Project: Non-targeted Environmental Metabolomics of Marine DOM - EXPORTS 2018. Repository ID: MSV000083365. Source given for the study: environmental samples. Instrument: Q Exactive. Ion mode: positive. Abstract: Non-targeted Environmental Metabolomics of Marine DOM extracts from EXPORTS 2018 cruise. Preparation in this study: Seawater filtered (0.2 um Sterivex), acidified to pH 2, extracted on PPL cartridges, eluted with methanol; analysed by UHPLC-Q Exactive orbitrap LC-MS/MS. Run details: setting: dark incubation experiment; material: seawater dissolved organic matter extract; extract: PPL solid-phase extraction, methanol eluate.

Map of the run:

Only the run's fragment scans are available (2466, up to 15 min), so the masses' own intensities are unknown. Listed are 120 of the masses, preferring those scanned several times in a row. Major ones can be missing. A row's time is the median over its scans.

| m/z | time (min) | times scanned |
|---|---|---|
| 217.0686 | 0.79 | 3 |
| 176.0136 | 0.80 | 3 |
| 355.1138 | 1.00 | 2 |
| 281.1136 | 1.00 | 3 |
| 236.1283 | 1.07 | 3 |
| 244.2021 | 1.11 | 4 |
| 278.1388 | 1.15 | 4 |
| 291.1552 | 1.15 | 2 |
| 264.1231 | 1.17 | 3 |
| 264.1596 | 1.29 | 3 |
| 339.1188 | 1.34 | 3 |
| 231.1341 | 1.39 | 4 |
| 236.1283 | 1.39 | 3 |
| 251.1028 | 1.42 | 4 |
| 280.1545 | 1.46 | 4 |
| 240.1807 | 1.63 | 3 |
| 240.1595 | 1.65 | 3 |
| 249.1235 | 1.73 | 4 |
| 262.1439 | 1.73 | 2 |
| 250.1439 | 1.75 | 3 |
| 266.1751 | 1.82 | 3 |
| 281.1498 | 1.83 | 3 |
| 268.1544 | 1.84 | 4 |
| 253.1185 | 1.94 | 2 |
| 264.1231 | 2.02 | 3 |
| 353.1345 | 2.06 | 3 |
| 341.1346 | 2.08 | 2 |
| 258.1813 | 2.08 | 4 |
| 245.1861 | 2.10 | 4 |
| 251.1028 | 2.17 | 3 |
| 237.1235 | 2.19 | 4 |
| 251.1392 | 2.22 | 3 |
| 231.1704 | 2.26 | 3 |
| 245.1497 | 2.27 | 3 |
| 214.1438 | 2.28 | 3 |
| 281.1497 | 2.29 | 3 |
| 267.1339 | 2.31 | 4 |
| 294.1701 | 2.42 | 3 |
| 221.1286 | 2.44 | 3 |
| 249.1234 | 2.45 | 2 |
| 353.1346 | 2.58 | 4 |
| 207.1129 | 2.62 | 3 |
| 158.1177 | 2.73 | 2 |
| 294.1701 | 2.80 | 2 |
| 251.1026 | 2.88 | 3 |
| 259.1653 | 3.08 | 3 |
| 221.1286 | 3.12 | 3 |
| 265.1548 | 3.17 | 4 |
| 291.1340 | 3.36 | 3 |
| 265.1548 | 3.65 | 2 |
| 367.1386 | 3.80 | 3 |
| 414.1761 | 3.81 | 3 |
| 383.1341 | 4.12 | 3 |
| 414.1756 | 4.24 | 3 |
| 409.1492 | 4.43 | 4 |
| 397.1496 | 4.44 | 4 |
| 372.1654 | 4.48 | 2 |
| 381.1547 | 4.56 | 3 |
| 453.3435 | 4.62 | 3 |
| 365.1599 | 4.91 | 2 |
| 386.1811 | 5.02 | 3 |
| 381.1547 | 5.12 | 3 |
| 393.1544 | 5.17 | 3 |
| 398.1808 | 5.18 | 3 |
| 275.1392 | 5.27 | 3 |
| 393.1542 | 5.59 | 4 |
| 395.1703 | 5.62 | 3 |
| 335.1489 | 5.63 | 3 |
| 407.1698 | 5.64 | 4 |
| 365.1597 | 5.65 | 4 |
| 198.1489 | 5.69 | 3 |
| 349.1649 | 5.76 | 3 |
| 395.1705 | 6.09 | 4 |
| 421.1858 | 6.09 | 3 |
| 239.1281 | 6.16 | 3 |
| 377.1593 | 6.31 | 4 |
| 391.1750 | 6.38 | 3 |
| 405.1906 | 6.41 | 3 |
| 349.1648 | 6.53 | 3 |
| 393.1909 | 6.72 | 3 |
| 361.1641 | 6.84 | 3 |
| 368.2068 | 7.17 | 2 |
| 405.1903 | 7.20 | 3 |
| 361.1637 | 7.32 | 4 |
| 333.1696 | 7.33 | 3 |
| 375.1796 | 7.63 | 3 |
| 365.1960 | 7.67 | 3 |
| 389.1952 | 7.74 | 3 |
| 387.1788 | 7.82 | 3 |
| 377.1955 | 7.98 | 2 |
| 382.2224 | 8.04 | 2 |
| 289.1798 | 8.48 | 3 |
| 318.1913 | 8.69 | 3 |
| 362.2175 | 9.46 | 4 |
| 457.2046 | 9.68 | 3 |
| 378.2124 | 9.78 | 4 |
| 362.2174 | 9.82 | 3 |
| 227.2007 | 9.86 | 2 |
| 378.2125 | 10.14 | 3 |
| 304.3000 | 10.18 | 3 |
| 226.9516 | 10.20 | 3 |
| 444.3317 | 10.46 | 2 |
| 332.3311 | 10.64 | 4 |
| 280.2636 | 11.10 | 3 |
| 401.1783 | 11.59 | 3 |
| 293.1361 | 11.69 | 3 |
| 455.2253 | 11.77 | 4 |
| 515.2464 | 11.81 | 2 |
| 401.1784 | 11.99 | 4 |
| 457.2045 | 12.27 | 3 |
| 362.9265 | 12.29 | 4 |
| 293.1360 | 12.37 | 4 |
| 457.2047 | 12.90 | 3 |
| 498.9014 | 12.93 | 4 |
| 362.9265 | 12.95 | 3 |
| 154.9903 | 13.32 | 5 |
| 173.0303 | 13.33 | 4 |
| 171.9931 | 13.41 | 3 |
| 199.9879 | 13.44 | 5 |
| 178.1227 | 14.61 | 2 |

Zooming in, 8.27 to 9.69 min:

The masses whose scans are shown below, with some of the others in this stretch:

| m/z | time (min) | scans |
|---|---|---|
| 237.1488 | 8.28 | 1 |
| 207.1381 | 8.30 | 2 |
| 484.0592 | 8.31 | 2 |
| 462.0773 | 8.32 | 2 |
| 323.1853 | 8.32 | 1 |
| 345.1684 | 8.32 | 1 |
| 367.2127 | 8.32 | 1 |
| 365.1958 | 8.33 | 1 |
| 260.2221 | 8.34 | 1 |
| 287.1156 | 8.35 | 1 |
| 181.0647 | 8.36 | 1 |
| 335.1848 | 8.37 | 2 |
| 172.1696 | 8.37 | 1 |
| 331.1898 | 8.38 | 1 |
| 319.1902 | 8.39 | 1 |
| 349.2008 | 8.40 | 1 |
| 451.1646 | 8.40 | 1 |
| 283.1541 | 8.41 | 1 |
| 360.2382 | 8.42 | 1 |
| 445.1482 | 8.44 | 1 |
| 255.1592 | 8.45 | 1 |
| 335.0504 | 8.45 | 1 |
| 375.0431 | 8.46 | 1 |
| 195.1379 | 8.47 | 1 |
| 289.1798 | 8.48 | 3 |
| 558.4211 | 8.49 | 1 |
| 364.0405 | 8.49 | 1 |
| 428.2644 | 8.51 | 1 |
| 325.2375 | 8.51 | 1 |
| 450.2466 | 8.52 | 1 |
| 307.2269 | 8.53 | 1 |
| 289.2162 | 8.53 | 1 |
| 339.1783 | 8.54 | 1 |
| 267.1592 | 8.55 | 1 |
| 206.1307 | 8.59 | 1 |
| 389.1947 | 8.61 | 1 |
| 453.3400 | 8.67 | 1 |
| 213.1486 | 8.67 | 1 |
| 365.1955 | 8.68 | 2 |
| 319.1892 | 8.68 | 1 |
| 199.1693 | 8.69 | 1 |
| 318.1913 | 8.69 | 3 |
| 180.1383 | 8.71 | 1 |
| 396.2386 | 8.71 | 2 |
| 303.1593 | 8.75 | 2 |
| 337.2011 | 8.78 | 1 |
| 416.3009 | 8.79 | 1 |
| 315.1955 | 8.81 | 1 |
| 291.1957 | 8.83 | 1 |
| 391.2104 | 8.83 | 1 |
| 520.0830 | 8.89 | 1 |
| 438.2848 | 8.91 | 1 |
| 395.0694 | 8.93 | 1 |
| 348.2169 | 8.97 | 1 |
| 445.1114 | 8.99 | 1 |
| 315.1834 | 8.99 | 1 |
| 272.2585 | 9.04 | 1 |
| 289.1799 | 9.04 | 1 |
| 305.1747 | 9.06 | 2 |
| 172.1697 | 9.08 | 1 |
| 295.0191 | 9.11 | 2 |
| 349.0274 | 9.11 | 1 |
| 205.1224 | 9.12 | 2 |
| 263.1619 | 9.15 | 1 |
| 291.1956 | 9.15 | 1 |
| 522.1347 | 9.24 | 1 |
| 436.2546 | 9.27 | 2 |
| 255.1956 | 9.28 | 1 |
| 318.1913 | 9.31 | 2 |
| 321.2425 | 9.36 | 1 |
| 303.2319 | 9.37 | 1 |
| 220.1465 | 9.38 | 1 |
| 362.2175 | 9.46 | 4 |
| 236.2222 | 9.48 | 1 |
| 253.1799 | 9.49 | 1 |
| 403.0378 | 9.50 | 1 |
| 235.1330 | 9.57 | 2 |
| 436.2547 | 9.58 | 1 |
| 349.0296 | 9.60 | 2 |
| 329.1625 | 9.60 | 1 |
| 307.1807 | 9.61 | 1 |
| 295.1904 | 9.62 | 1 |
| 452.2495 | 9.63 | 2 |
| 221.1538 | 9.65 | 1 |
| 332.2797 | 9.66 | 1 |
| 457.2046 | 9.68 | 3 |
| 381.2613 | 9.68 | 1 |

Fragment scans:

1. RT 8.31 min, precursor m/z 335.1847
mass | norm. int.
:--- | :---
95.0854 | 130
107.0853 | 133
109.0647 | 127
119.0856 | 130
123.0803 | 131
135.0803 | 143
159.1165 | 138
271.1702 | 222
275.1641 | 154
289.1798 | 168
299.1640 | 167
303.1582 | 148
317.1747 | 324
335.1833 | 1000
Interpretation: Neutral losses: H2O to 317.1747, 2 H2O to 299.1640, CH2O2 to 289.1798, C2H4O2 to 275.1641. Fragments with one fitting formula: 159.1165 C12H15+, 135.0803 C9H11O+, 119.0856 C9H11+, 109.0647 C7H9O+, 107.0853 C8H11+, 95.0854 C7H11+. Formula: undetermined. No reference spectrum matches.

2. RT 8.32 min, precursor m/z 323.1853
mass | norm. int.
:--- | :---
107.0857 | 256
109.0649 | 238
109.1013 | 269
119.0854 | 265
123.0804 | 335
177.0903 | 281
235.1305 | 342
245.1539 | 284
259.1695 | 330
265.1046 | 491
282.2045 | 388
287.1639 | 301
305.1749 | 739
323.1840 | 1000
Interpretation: C18H27O5+; most likely C18H26O5 as [M+H]+. No structure assigned. (p = 0.82).
Peaks: 323.1840: C18H27O5+ (precursor); 305.1749: C18H25O4+ loss of H2O; 287.1639: C18H23O3+ loss of 2 H2O; 259.1695: C17H23O2+ loss of CH2O2 + H2O; 245.1539: C16H21O2+ loss of C2H6O3; 177.0903: C11H13O2+ loss of C7H14O3; 119.0854: C9H11+; 109.1013: C8H13+; 109.0649: C7H9O+; 107.0857: C8H11+

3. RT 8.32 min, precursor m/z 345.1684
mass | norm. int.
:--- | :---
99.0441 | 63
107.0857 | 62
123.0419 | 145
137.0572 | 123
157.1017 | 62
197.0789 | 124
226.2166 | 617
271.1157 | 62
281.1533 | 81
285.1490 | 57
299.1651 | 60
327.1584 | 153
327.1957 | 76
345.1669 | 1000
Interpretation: Comes out with scan 2, and together they fit one molecule, C18H26O5, as [M+H]+ there and [M+Na]+ here. That would make the ion C18H26NaO5+.

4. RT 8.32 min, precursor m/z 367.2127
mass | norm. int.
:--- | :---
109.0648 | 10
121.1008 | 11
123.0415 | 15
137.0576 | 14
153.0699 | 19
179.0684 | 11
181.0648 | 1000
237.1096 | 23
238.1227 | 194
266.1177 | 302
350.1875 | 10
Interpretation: Ion C21H27N4O2+; neutral C21H26N4O2, RDBE 11; structure open.
Peaks: 266.1177: C17H16NO2+ loss of C4H11N3; 238.1227: C16H16NO+ loss of C5H11N3O; 181.0648: C13H9O+ loss of C8H18N4O

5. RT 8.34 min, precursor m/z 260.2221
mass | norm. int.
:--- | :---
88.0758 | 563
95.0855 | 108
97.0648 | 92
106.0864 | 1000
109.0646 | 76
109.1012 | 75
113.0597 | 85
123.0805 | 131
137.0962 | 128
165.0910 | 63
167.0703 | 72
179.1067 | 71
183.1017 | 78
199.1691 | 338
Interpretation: The ion is C14H30NO3+. (p = 1.00). Class: Fatty Acyls.
Peaks: 199.1691: C12H23O2+ loss of C2H7NO; 137.0962: C9H13O+; 113.0597: C6H9O2+; 109.1012: C8H13+; 109.0646: C7H9O+; 106.0864: C4H12NO2+ loss of C10H18O; 97.0648: C6H9O+; 95.0855: C7H11+; 88.0758: C4H10NO+ loss of C10H20O2

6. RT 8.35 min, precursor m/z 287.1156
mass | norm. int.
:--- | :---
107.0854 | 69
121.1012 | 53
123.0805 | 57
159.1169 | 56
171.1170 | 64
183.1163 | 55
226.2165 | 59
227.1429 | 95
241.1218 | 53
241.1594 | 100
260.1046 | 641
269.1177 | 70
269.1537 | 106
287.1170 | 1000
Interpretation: C17H16N2NaO+; most likely C17H16N2O as [M+Na]+. No structure assigned. Another ion of the same compound would help confirm this. (p = 0.80).
Peaks: 287.1170: C17H16N2NaO+ (precursor); 260.1046: C16H15NNaO+ loss of HCN; 183.1163: C14H15+ loss of C3HN2NaO; 171.1170: C13H15+ loss of C4HN2NaO; 121.1012: C9H13+ loss of C8H3N2NaO; 107.0854: C8H11+ loss of C9H5N2NaO

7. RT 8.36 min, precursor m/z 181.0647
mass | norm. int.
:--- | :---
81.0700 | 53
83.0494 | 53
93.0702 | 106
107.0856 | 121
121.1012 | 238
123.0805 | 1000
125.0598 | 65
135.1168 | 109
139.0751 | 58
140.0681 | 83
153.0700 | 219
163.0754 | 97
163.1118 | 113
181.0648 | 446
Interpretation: Tentative composition C13H9O+. Some main peaks are unassigned, so the spectrum may be mixed.

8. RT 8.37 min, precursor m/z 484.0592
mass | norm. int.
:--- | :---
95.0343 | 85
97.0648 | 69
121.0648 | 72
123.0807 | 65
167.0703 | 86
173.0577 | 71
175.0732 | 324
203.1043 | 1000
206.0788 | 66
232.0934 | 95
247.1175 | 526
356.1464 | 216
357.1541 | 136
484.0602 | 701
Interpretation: Fragments with one fitting formula: 167.0703 C9H11O3+, 121.0648 C8H9O+, 97.0648 C6H9O+. Formula: undetermined. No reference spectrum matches.

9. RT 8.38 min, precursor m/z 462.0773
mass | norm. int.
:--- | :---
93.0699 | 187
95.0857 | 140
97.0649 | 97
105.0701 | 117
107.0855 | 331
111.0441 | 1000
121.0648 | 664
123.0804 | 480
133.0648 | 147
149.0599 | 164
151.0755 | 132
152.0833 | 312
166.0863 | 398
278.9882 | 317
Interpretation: Fragments with one fitting formula: 166.0863 C9H12NO2+, 151.0755 C9H11O2+, 121.0648 C8H9O+, 111.0441 C6H7O2+, 107.0855 C8H11+, 105.0701 C8H9+, 97.0649 C6H9O+, 95.0857 C7H11+, 93.0699 C7H9+. Formula: undetermined. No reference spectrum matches.

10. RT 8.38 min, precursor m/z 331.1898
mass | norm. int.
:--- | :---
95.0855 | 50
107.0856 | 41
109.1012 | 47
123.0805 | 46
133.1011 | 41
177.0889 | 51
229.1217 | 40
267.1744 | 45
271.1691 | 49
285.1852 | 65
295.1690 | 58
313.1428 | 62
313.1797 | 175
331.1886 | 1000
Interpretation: Tentative composition C20H27O4+. (p = 0.81).
Peaks: 331.1886: C20H27O4+ (precursor); 313.1797: C20H25O3+ loss of H2O; 295.1690: C20H23O2+ loss of 2 H2O; 285.1852: C19H25O2+ loss of CH2O2; 271.1691: C18H23O2+ loss of C2H4O2; 267.1744: C19H23O+ loss of CH2O2 + H2O; 229.1217: C15H17O2+ loss of C5H10O2; 133.1011: C10H13+ loss of C10H14O4; 109.1012: C8H13+; 107.0856: C8H11+; 95.0855: C7H11+

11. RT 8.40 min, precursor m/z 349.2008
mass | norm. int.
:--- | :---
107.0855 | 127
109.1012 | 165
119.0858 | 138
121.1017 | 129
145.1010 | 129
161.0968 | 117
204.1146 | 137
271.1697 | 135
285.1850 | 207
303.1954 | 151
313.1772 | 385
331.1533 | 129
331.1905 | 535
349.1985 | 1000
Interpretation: Neutral losses: H2O to 331.1905, CH2O2 to 303.1954, CH2O2 + H2O to 285.1850. Fragments with one fitting formula: 145.1010 C11H13+, 119.0858 C9H11+, 109.1012 C8H13+, 107.0855 C8H11+. Formula: undetermined. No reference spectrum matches.

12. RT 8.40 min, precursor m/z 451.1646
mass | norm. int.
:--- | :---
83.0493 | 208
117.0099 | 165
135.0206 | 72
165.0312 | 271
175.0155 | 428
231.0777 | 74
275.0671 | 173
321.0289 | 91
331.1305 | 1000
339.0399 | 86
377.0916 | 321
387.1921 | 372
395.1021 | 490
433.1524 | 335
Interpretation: Tentative composition C19H33O8P2+. (p = 0.61).
Peaks: 395.1021: C15H25O8P2+ loss of C4H8; 377.0916: C15H23O7P2+ loss of C4H10O; 339.0399: C11H17O8P2+ loss of C8H16; 321.0289: C11H15O7P2+ loss of C8H18O; 231.0777: C10H16O4P+; 175.0155: C6H8O4P+; 165.0312: C5H10O4P+; 135.0206: C4H8O3P+; 83.0493: C5H7O+

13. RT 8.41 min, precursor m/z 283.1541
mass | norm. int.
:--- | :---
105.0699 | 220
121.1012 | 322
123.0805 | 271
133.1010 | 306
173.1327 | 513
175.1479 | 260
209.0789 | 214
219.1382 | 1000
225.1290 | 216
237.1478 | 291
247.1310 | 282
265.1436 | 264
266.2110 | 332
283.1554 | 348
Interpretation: C15H23O5+; most likely C15H22O5 as [M+H]+. No structure assigned. (p = 0.83).
Peaks: 283.1554: C15H23O5+ (precursor); 265.1436: C15H21O4+ loss of H2O; 237.1478: C14H21O3+ loss of CH2O2; 219.1382: C14H19O2+ loss of CH2O2 + H2O; 175.1479: C13H19+ loss of C2H4O5; 173.1327: C13H17+ loss of C2H6O5; 133.1010: C10H13+ loss of C5H10O5; 121.1012: C9H13+ loss of C6H10O5; 105.0699: C8H9+ loss of C7H14O5

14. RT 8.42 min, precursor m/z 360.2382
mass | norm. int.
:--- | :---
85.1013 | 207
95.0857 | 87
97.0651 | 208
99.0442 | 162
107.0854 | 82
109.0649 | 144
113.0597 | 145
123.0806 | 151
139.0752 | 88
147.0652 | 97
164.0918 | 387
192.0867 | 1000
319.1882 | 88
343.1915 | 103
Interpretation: Tentative composition C18H34NO6+. (p = 0.88).
Peaks: 192.0867: C7H14NO5+ loss of C11H20O; 164.0918: C6H14NO4+ loss of C12H20O2; 147.0652: C6H11O4+; 139.0752: C8H11O2+; 113.0597: C6H9O2+; 109.0649: C7H9O+; 107.0854: C8H11+; 99.0442: C5H7O2+; 97.0651: C6H9O+; 95.0857: C7H11+; 85.1013: C6H13+

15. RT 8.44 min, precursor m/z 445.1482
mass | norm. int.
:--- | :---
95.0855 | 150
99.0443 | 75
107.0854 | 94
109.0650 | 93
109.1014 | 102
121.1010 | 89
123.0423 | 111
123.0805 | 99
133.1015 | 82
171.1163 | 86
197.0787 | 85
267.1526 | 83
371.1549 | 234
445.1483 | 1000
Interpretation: Fragments with one fitting formula: 133.1015 C10H13+, 121.1010 C9H13+, 109.1014 C8H13+, 109.0650 C7H9O+, 107.0854 C8H11+, 99.0443 C5H7O2+, 95.0855 C7H11+. Formula: undetermined. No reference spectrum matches.

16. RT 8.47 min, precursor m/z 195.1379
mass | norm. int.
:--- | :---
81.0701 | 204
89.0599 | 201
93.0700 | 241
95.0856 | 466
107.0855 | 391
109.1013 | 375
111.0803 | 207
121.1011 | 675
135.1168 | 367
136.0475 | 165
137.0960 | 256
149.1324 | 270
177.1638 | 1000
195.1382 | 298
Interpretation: C12H19O2+; most likely C12H18O2 as [M+H]+. No structure assigned. (p = 0.86).
Peaks: 195.1382: C12H19O2+ (precursor); 149.1324: C11H17+ loss of CH2O2; 137.0960: C9H13O+ loss of C3H6O; 135.1168: C10H15+ loss of C2H4O2; 121.1011: C9H13+ loss of C3H6O2; 111.0803: C7H11O+ loss of C5H8O; 109.1013: C8H13+ loss of C4H6O2; 107.0855: C8H11+ loss of C4H8O2; 95.0856: C7H11+ loss of C5H8O2; 93.0700: C7H9+ loss of C5H10O2; 81.0701: C6H9+ loss of C6H10O2

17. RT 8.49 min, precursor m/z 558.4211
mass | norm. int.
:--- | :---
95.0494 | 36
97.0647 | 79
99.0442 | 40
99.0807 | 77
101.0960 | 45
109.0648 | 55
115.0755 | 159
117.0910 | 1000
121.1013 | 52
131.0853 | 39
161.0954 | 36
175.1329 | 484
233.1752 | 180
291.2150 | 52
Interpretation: Tentatively PPG (9), CC(O)COC(C)COC(C)COC(C)COC(C)COC(C)COC(C)COC(C)COC(C)CO (C27H56O10, [M+NH4]+). (p = 0.65).
Peaks: 233.1752: C12H25O4+; 175.1329: C9H19O3+; 121.1013: C9H13+; 117.0910: C6H13O2+; 115.0755: C6H11O2+; 109.0648: C7H9O+; 101.0960: C6H13O+; 99.0807: C6H11O+; 99.0442: C5H7O2+; 97.0647: C6H9O+
Chance of each structure for C27H56O10 [M+NH4]+: PPG (9), CC(O)COC(C)COC(C)COC(C)COC(C)COC(C)COC(C)COC(C)COC(C)CO 0.65; something else 0.35

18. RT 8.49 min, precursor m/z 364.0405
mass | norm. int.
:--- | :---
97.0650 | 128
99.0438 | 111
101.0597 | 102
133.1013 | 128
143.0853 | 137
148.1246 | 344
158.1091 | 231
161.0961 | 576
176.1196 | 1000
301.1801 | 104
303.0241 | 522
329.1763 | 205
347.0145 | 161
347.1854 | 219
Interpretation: Neutral losses: NH3 to 347.0145. Fragments with one fitting formula: 143.0853 C11H11+, 133.1013 C10H13+, 101.0597 C5H9O2+, 99.0438 C5H7O2+, 97.0650 C6H9O+. Formula: undetermined. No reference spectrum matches.

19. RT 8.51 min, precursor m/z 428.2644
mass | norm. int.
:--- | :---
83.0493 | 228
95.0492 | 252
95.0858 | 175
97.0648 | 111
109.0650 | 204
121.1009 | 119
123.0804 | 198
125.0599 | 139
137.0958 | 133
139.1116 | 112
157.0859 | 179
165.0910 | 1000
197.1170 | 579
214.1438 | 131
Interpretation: C22H38NO7+; most likely C22H37NO7 as [M+H]+. No structure assigned. (p = 0.88).
Peaks: 214.1438: C11H20NO3+; 197.1170: C11H17O3+; 165.0910: C10H13O2+; 157.0859: C8H13O3+; 139.1116: C9H15O+; 137.0958: C9H13O+; 125.0599: C7H9O2+; 121.1009: C9H13+; 109.0650: C7H9O+; 97.0648: C6H9O+; 95.0858: C7H11+; 95.0492: C6H7O+; 83.0493: C5H7O+

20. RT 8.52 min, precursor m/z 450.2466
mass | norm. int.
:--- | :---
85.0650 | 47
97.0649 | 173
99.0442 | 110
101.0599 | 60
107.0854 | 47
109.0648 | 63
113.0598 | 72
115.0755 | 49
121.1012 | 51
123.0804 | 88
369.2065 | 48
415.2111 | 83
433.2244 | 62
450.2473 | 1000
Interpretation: Elutes with scan 19, and together they fit one molecule, C22H37NO7, as [M+H]+ there and [M+Na]+ here. So this ion is probably C22H37NNaO7+.
Peaks: 450.2473: C22H37NNaO7+ (precursor); 121.1012: C9H13+; 115.0755: C6H11O2+; 113.0598: C6H9O2+; 109.0648: C7H9O+; 107.0854: C8H11+; 101.0599: C5H9O2+; 99.0442: C5H7O2+; 97.0649: C6H9O+; 85.0650: C5H9O+

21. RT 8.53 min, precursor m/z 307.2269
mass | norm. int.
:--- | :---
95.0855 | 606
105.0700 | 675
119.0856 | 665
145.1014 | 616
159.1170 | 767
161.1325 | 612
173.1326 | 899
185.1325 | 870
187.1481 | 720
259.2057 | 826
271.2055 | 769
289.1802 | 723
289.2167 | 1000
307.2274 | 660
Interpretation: The ion is C19H31O3+. (p = 1.00).
Peaks: 307.2274: C19H31O3+ (precursor); 289.2167: C19H29O2+ loss of H2O; 271.2055: C19H27O+ loss of 2 H2O; 259.2057: C18H27O+ loss of CH4O2; 187.1481: C14H19+ loss of C5H12O3; 173.1326: C13H17+ loss of C6H14O3; 161.1325: C12H17+ loss of C7H14O3; 159.1170: C12H15+ loss of C7H16O3; 145.1014: C11H13+ loss of C8H18O3; 119.0856: C9H11+ loss of C10H20O3; 105.0700: C8H9+; 95.0855: C7H11+

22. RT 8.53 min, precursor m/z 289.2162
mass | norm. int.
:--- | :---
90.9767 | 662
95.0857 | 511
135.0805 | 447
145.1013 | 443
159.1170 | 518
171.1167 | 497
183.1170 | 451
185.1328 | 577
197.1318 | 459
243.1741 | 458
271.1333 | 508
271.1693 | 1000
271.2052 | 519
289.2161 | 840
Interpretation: The ion is C19H29O2+. (p = 0.99).
Peaks: 289.2161: C19H29O2+ (precursor); 271.2052: C19H27O+ loss of H2O; 243.1741: C17H23O+ loss of C2H6O; 185.1328: C14H17+ loss of C5H12O2; 171.1167: C13H15+ loss of C6H14O2; 159.1170: C12H15+ loss of C7H14O2; 145.1013: C11H13+ loss of C8H16O2; 135.0805: C9H11O+ loss of C10H18O; 95.0857: C7H11+ loss of C12H18O2

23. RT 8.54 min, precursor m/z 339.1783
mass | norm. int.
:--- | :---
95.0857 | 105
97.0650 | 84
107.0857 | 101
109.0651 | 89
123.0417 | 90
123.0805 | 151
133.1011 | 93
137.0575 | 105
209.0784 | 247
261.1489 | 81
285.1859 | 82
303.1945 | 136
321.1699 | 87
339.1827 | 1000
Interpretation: Fragments with one fitting formula: 133.1011 C10H13+, 109.0651 C7H9O+, 107.0857 C8H11+, 97.0650 C6H9O+, 95.0857 C7H11+. Formula: undetermined. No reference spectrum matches.

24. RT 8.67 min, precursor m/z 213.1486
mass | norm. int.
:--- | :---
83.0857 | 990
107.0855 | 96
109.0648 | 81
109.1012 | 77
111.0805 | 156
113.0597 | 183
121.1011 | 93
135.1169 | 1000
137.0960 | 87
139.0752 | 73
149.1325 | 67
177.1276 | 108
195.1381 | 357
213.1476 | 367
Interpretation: C12H21O3+; most likely C12H20O3 as [M+H]+. No structure assigned. (p = 0.78).
Peaks: 213.1476: C12H21O3+ (precursor); 195.1381: C12H19O2+ loss of H2O; 177.1276: C12H17O+ loss of 2 H2O; 149.1325: C11H17+ loss of CH2O2 + H2O; 139.0752: C8H11O2+ loss of C4H10O; 137.0960: C9H13O+ loss of C3H8O2; 135.1169: C10H15+ loss of C2H6O3; 121.1011: C9H13+ loss of C3H8O3; 113.0597: C6H9O2+ loss of C6H12O; 111.0805: C7H11O+ loss of C5H10O2; 109.1012: C8H13+ loss of C4H8O3; 109.0648: C7H9O+ loss of C5H12O2; 107.0855: C8H11+ loss of C4H10O3; 83.0857: C6H11+ loss of C6H10O3

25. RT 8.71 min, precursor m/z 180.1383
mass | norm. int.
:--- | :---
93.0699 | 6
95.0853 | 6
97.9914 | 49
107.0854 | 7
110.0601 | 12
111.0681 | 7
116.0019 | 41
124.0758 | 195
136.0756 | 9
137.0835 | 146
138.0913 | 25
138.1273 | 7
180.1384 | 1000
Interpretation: The ion is C11H18NO+. (p = 1.00).
Peaks: 180.1384: C11H18NO+ (precursor); 138.0913: C8H12NO+ loss of C3H6; 137.0835: C8H11NO+•; 136.0756: C8H10NO+ loss of C3H8; 124.0758: C7H10NO+ loss of C4H8; 110.0601: C6H8NO+ loss of C5H10

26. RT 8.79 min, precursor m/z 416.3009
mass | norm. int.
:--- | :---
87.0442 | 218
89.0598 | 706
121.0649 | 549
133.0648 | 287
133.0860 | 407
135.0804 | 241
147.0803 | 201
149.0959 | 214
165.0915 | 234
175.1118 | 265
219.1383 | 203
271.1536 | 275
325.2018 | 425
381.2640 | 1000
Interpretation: C22H42NO6+; most likely C22H38O6 as [M+NH4]+. No structure assigned. (p = 0.94).
Peaks: 381.2640: C22H37O5+ loss of H2O + NH3; 271.1536: C14H23O5+ loss of C8H19NO; 219.1383: C14H19O2+; 175.1118: C12H15O+; 165.0915: C10H13O2+; 149.0959: C10H13O+; 147.0803: C10H11O+; 135.0804: C9H11O+; 133.0648: C9H9O+; 121.0649: C8H9O+; 87.0442: C4H7O2+

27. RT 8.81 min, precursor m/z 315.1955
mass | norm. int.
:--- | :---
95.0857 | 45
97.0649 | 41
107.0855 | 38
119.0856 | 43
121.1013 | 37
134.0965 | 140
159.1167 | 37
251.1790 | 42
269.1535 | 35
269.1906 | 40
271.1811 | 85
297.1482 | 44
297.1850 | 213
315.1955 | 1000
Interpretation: The ion is C20H27O3+. (p = 1.00).
Peaks: 315.1955: C20H27O3+ (precursor); 297.1850: C20H25O2+ loss of H2O; 269.1906: C19H25O+ loss of CH2O2; 269.1535: C18H21O2+ loss of C2H6O; 251.1790: C19H23+ loss of CH2O2 + H2O; 159.1167: C12H15+ loss of C8H12O3; 121.1013: C9H13+ loss of C11H14O3; 119.0856: C9H11+ loss of C11H16O3; 107.0855: C8H11+; 97.0649: C6H9O+; 95.0857: C7H11+

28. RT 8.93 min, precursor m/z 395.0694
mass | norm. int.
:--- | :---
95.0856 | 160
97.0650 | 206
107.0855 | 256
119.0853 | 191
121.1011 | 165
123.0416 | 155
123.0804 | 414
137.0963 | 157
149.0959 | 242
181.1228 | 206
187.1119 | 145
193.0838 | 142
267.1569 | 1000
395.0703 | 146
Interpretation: Fragments with one fitting formula: 149.0959 C10H13O+, 137.0963 C9H13O+, 121.1011 C9H13+, 119.0853 C9H11+, 107.0855 C8H11+, 97.0650 C6H9O+, 95.0856 C7H11+. Formula: undetermined. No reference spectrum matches.

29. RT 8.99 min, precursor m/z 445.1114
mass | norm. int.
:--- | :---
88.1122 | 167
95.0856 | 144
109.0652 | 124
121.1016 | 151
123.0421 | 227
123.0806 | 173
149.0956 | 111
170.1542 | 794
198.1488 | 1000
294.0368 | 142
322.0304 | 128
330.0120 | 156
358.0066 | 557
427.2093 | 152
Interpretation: Fragments with one fitting formula: 170.1542 C10H20NO+, 121.1016 C9H13+, 109.0652 C7H9O+, 95.0856 C7H11+, 88.1122 C5H14N+. Formula: undetermined. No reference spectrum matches.

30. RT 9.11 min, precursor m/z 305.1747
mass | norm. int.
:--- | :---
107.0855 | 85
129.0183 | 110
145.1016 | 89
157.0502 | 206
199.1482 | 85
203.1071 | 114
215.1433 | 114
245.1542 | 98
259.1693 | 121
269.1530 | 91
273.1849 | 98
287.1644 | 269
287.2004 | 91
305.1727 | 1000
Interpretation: Neutral losses: H2O to 287.1644, 2 H2O to 269.1530, CH2O2 to 259.1693, C2H4O2 to 245.1542. Fragments with one fitting formula: 145.1016 C11H13+, 129.0183 C5H5O4+, 107.0855 C8H11+. Formula: undetermined. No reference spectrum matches.

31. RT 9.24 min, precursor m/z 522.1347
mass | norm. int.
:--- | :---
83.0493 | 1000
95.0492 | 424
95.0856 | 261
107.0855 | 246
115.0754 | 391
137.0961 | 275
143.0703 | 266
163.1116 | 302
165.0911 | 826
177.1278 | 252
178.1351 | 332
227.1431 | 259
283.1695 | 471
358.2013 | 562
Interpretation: Fragments with one fitting formula: 165.0911 C10H13O2+, 163.1116 C11H15O+, 143.0703 C7H11O3+, 137.0961 C9H13O+, 115.0754 C6H11O2+, 107.0855 C8H11+, 95.0856 C7H11+, 95.0492 C6H7O+, 83.0493 C5H7O+. Formula: undetermined. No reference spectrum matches.

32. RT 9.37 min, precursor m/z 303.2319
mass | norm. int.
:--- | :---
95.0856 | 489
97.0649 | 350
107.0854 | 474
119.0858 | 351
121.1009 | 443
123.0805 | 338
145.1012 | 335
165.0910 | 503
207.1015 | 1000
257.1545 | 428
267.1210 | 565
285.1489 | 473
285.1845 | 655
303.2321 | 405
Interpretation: The ion is C20H31O2+. (p = 0.99).
Peaks: 303.2321: C20H31O2+ (precursor); 165.0910: C10H13O2+ loss of C10H18; 145.1012: C11H13+ loss of C9H18O2; 121.1009: C9H13+ loss of C11H18O2; 119.0858: C9H11+ loss of C11H20O2; 107.0854: C8H11+ loss of C12H20O2; 97.0649: C6H9O+; 95.0856: C7H11+
Chance of each structure for C20H30O2 [M+H]+: Mibolerone, CC1CC2=CC(=O)CCC2C2CCC3(C)C(CCC3(C)O)C12 0.24; Dimethandrolone, CC1CC2(C)C(O)CCC2C2C(C)CC3=CC(=O)CCC3C12 0.07; CC1CC2C(=CC1=O)CCC1C2CCC2(C)C1CCC2(C)O 0.05; Norethandrolone, CCC1(O)CCC2C3CCC4=CC(=O)CCC4C3CCC21C 0.05; something else 0.59

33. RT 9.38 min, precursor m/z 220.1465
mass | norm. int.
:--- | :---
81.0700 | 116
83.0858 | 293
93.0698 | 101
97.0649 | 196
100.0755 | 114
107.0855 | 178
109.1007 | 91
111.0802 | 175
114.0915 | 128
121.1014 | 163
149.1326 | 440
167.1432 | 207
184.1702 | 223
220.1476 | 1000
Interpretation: Tentative composition C11H23ClNO+. (p = 0.78).
Peaks: 220.1476: C11H23ClNO+ (precursor); 184.1702: C11H22NO+ loss of HCl; 114.0915: C6H12NO+ loss of C5H11Cl; 111.0802: C7H11O+; 109.1007: C8H13+; 107.0855: C8H11+; 100.0755: C5H10NO+ loss of C6H13Cl; 97.0649: C6H9O+; 93.0698: C7H9+; 83.0858: C6H11+ loss of C5H12ClNO; 81.0700: C6H9+

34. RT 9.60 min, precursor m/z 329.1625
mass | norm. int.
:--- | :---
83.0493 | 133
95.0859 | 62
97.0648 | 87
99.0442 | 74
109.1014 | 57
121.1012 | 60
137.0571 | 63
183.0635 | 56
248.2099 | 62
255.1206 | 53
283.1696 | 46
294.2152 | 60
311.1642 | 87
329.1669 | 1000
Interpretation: Fragments with one fitting formula: 121.1012 C9H13+, 109.1014 C8H13+, 99.0442 C5H7O2+, 97.0648 C6H9O+, 95.0859 C7H11+, 83.0493 C5H7O+. Formula: undetermined. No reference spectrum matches.

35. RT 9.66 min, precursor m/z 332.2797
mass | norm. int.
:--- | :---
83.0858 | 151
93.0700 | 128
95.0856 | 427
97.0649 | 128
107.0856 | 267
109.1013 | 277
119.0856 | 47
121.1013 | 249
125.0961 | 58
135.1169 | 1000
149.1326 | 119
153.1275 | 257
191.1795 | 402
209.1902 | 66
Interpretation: C18H38NO4+; most likely C18H34O4 as [M+NH4]+. No structure assigned. (p = 0.89).
Peaks: 153.1275: C10H17O+; 149.1326: C11H17+; 135.1169: C10H15+; 125.0961: C8H13O+; 121.1013: C9H13+; 119.0856: C9H11+; 109.1013: C8H13+; 107.0856: C8H11+; 97.0649: C6H9O+; 95.0856: C7H11+; 93.0700: C7H9+; 83.0858: C6H11+
Chance of each structure for C18H34O4 [M+NH4]+: CC(C)CC(C)(C#CC(C)(CC(C)C)OCCO)OCCO 0.29; something else 0.71

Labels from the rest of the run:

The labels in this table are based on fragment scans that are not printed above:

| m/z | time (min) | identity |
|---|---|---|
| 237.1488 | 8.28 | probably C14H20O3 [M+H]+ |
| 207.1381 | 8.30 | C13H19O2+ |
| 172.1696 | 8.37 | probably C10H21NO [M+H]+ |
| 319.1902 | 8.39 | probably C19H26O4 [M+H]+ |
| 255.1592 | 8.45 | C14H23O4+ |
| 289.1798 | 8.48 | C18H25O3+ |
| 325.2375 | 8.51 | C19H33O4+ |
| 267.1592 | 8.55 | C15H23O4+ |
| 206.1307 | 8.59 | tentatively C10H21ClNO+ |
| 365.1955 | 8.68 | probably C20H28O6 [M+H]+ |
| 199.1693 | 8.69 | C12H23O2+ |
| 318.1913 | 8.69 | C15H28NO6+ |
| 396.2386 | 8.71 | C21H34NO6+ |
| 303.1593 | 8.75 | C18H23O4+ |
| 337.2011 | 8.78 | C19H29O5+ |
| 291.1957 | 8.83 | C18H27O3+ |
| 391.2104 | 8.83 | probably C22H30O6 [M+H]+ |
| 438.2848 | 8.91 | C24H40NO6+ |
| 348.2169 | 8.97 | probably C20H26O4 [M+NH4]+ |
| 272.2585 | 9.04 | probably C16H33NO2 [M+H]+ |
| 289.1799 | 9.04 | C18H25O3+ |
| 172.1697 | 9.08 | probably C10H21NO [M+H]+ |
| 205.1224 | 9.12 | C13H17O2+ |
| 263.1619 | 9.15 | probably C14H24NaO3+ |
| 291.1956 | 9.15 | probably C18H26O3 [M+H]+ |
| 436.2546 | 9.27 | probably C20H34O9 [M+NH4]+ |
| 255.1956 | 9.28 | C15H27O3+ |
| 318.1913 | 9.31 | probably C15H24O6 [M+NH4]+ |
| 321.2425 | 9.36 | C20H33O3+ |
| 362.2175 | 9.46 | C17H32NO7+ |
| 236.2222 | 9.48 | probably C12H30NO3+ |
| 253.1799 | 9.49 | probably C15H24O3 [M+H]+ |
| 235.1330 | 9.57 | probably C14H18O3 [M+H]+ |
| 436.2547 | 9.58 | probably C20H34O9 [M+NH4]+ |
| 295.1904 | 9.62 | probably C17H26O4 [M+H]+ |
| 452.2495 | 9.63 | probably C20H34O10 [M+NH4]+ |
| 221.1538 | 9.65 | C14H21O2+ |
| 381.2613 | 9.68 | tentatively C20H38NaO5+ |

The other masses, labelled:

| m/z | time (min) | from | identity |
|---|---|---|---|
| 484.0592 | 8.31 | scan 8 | unlabelled |
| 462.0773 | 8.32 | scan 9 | unlabelled |
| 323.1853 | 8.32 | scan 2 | probably C18H26O5 [M+H]+ |
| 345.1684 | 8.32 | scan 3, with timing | probably [M+Na]+ of the molecule that gives 323.1853 (C18H26O5) |
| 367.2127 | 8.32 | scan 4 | C21H27N4O2+ |
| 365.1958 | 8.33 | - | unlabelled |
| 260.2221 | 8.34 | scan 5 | C14H30NO3+ |
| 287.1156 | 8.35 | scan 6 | probably C17H16N2O [M+Na]+ |
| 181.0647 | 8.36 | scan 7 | tentatively C13H9O+ (the spectrum may be mixed) |
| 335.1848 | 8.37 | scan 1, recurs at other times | unlabelled (perhaps background, or a peak's tail) |
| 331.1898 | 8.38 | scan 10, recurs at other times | tentatively C20H27O4+ (perhaps background, or a peak's tail) |
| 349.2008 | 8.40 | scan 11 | unlabelled |
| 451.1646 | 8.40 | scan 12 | tentatively C19H33O8P2+ |
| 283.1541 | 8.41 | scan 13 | probably C15H22O5 [M+H]+ |
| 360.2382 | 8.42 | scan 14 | tentatively C18H34NO6+ |
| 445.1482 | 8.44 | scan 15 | unlabelled |
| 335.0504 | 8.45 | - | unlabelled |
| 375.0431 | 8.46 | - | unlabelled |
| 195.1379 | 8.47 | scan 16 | probably C12H18O2 [M+H]+ |
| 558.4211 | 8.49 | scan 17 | tentatively PPG (9), C27H56O10 [M+NH4]+, usually a lab contaminant |
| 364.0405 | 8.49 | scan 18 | unlabelled |
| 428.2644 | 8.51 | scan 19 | probably C22H37NO7 [M+H]+ |
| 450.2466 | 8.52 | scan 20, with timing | probably [M+Na]+ of the molecule that gives 428.2644 (C22H37NO7) |
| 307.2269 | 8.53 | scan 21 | C19H31O3+ |
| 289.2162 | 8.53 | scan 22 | C19H29O2+ |
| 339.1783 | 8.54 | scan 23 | unlabelled |
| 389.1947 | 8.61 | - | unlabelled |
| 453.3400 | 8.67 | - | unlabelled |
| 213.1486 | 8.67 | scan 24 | probably C12H20O3 [M+H]+ |
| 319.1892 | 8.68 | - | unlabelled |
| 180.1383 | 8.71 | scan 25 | C11H18NO+ |
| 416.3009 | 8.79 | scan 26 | probably C22H38O6 [M+NH4]+ |
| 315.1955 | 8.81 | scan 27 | C20H27O3+ |
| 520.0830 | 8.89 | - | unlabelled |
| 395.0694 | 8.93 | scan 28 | unlabelled |
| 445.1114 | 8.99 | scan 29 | unlabelled |
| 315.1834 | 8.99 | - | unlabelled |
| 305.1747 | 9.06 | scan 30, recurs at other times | unlabelled (perhaps background, or a peak's tail) |
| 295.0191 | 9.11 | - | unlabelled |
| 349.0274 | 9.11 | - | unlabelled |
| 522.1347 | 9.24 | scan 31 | unlabelled |
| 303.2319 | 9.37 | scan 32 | C20H31O2+ |
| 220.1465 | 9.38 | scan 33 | tentatively C11H23ClNO+ |
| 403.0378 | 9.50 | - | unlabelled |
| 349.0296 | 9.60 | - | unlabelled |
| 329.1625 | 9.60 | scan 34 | unlabelled |
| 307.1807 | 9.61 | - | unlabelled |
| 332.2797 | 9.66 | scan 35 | probably C18H34O4 [M+NH4]+ |
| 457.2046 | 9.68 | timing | probably [M+Na]+ of the molecule that gives 452.2495 (C20H34O10) |

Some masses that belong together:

- At 8.32 min, 2 masses probably come from one molecule, C18H26O5: 323.1853 [M+H]+ and 345.1684 [M+Na]+.
- At 8.51 min, 2 masses probably come from one molecule, C22H37NO7: 428.2644 [M+H]+ and 450.2466 [M+Na]+.
- At 9.63 min, 2 masses probably come from one molecule, C20H34O10: 452.2495 [M+NH4]+ and 457.2046 [M+Na]+.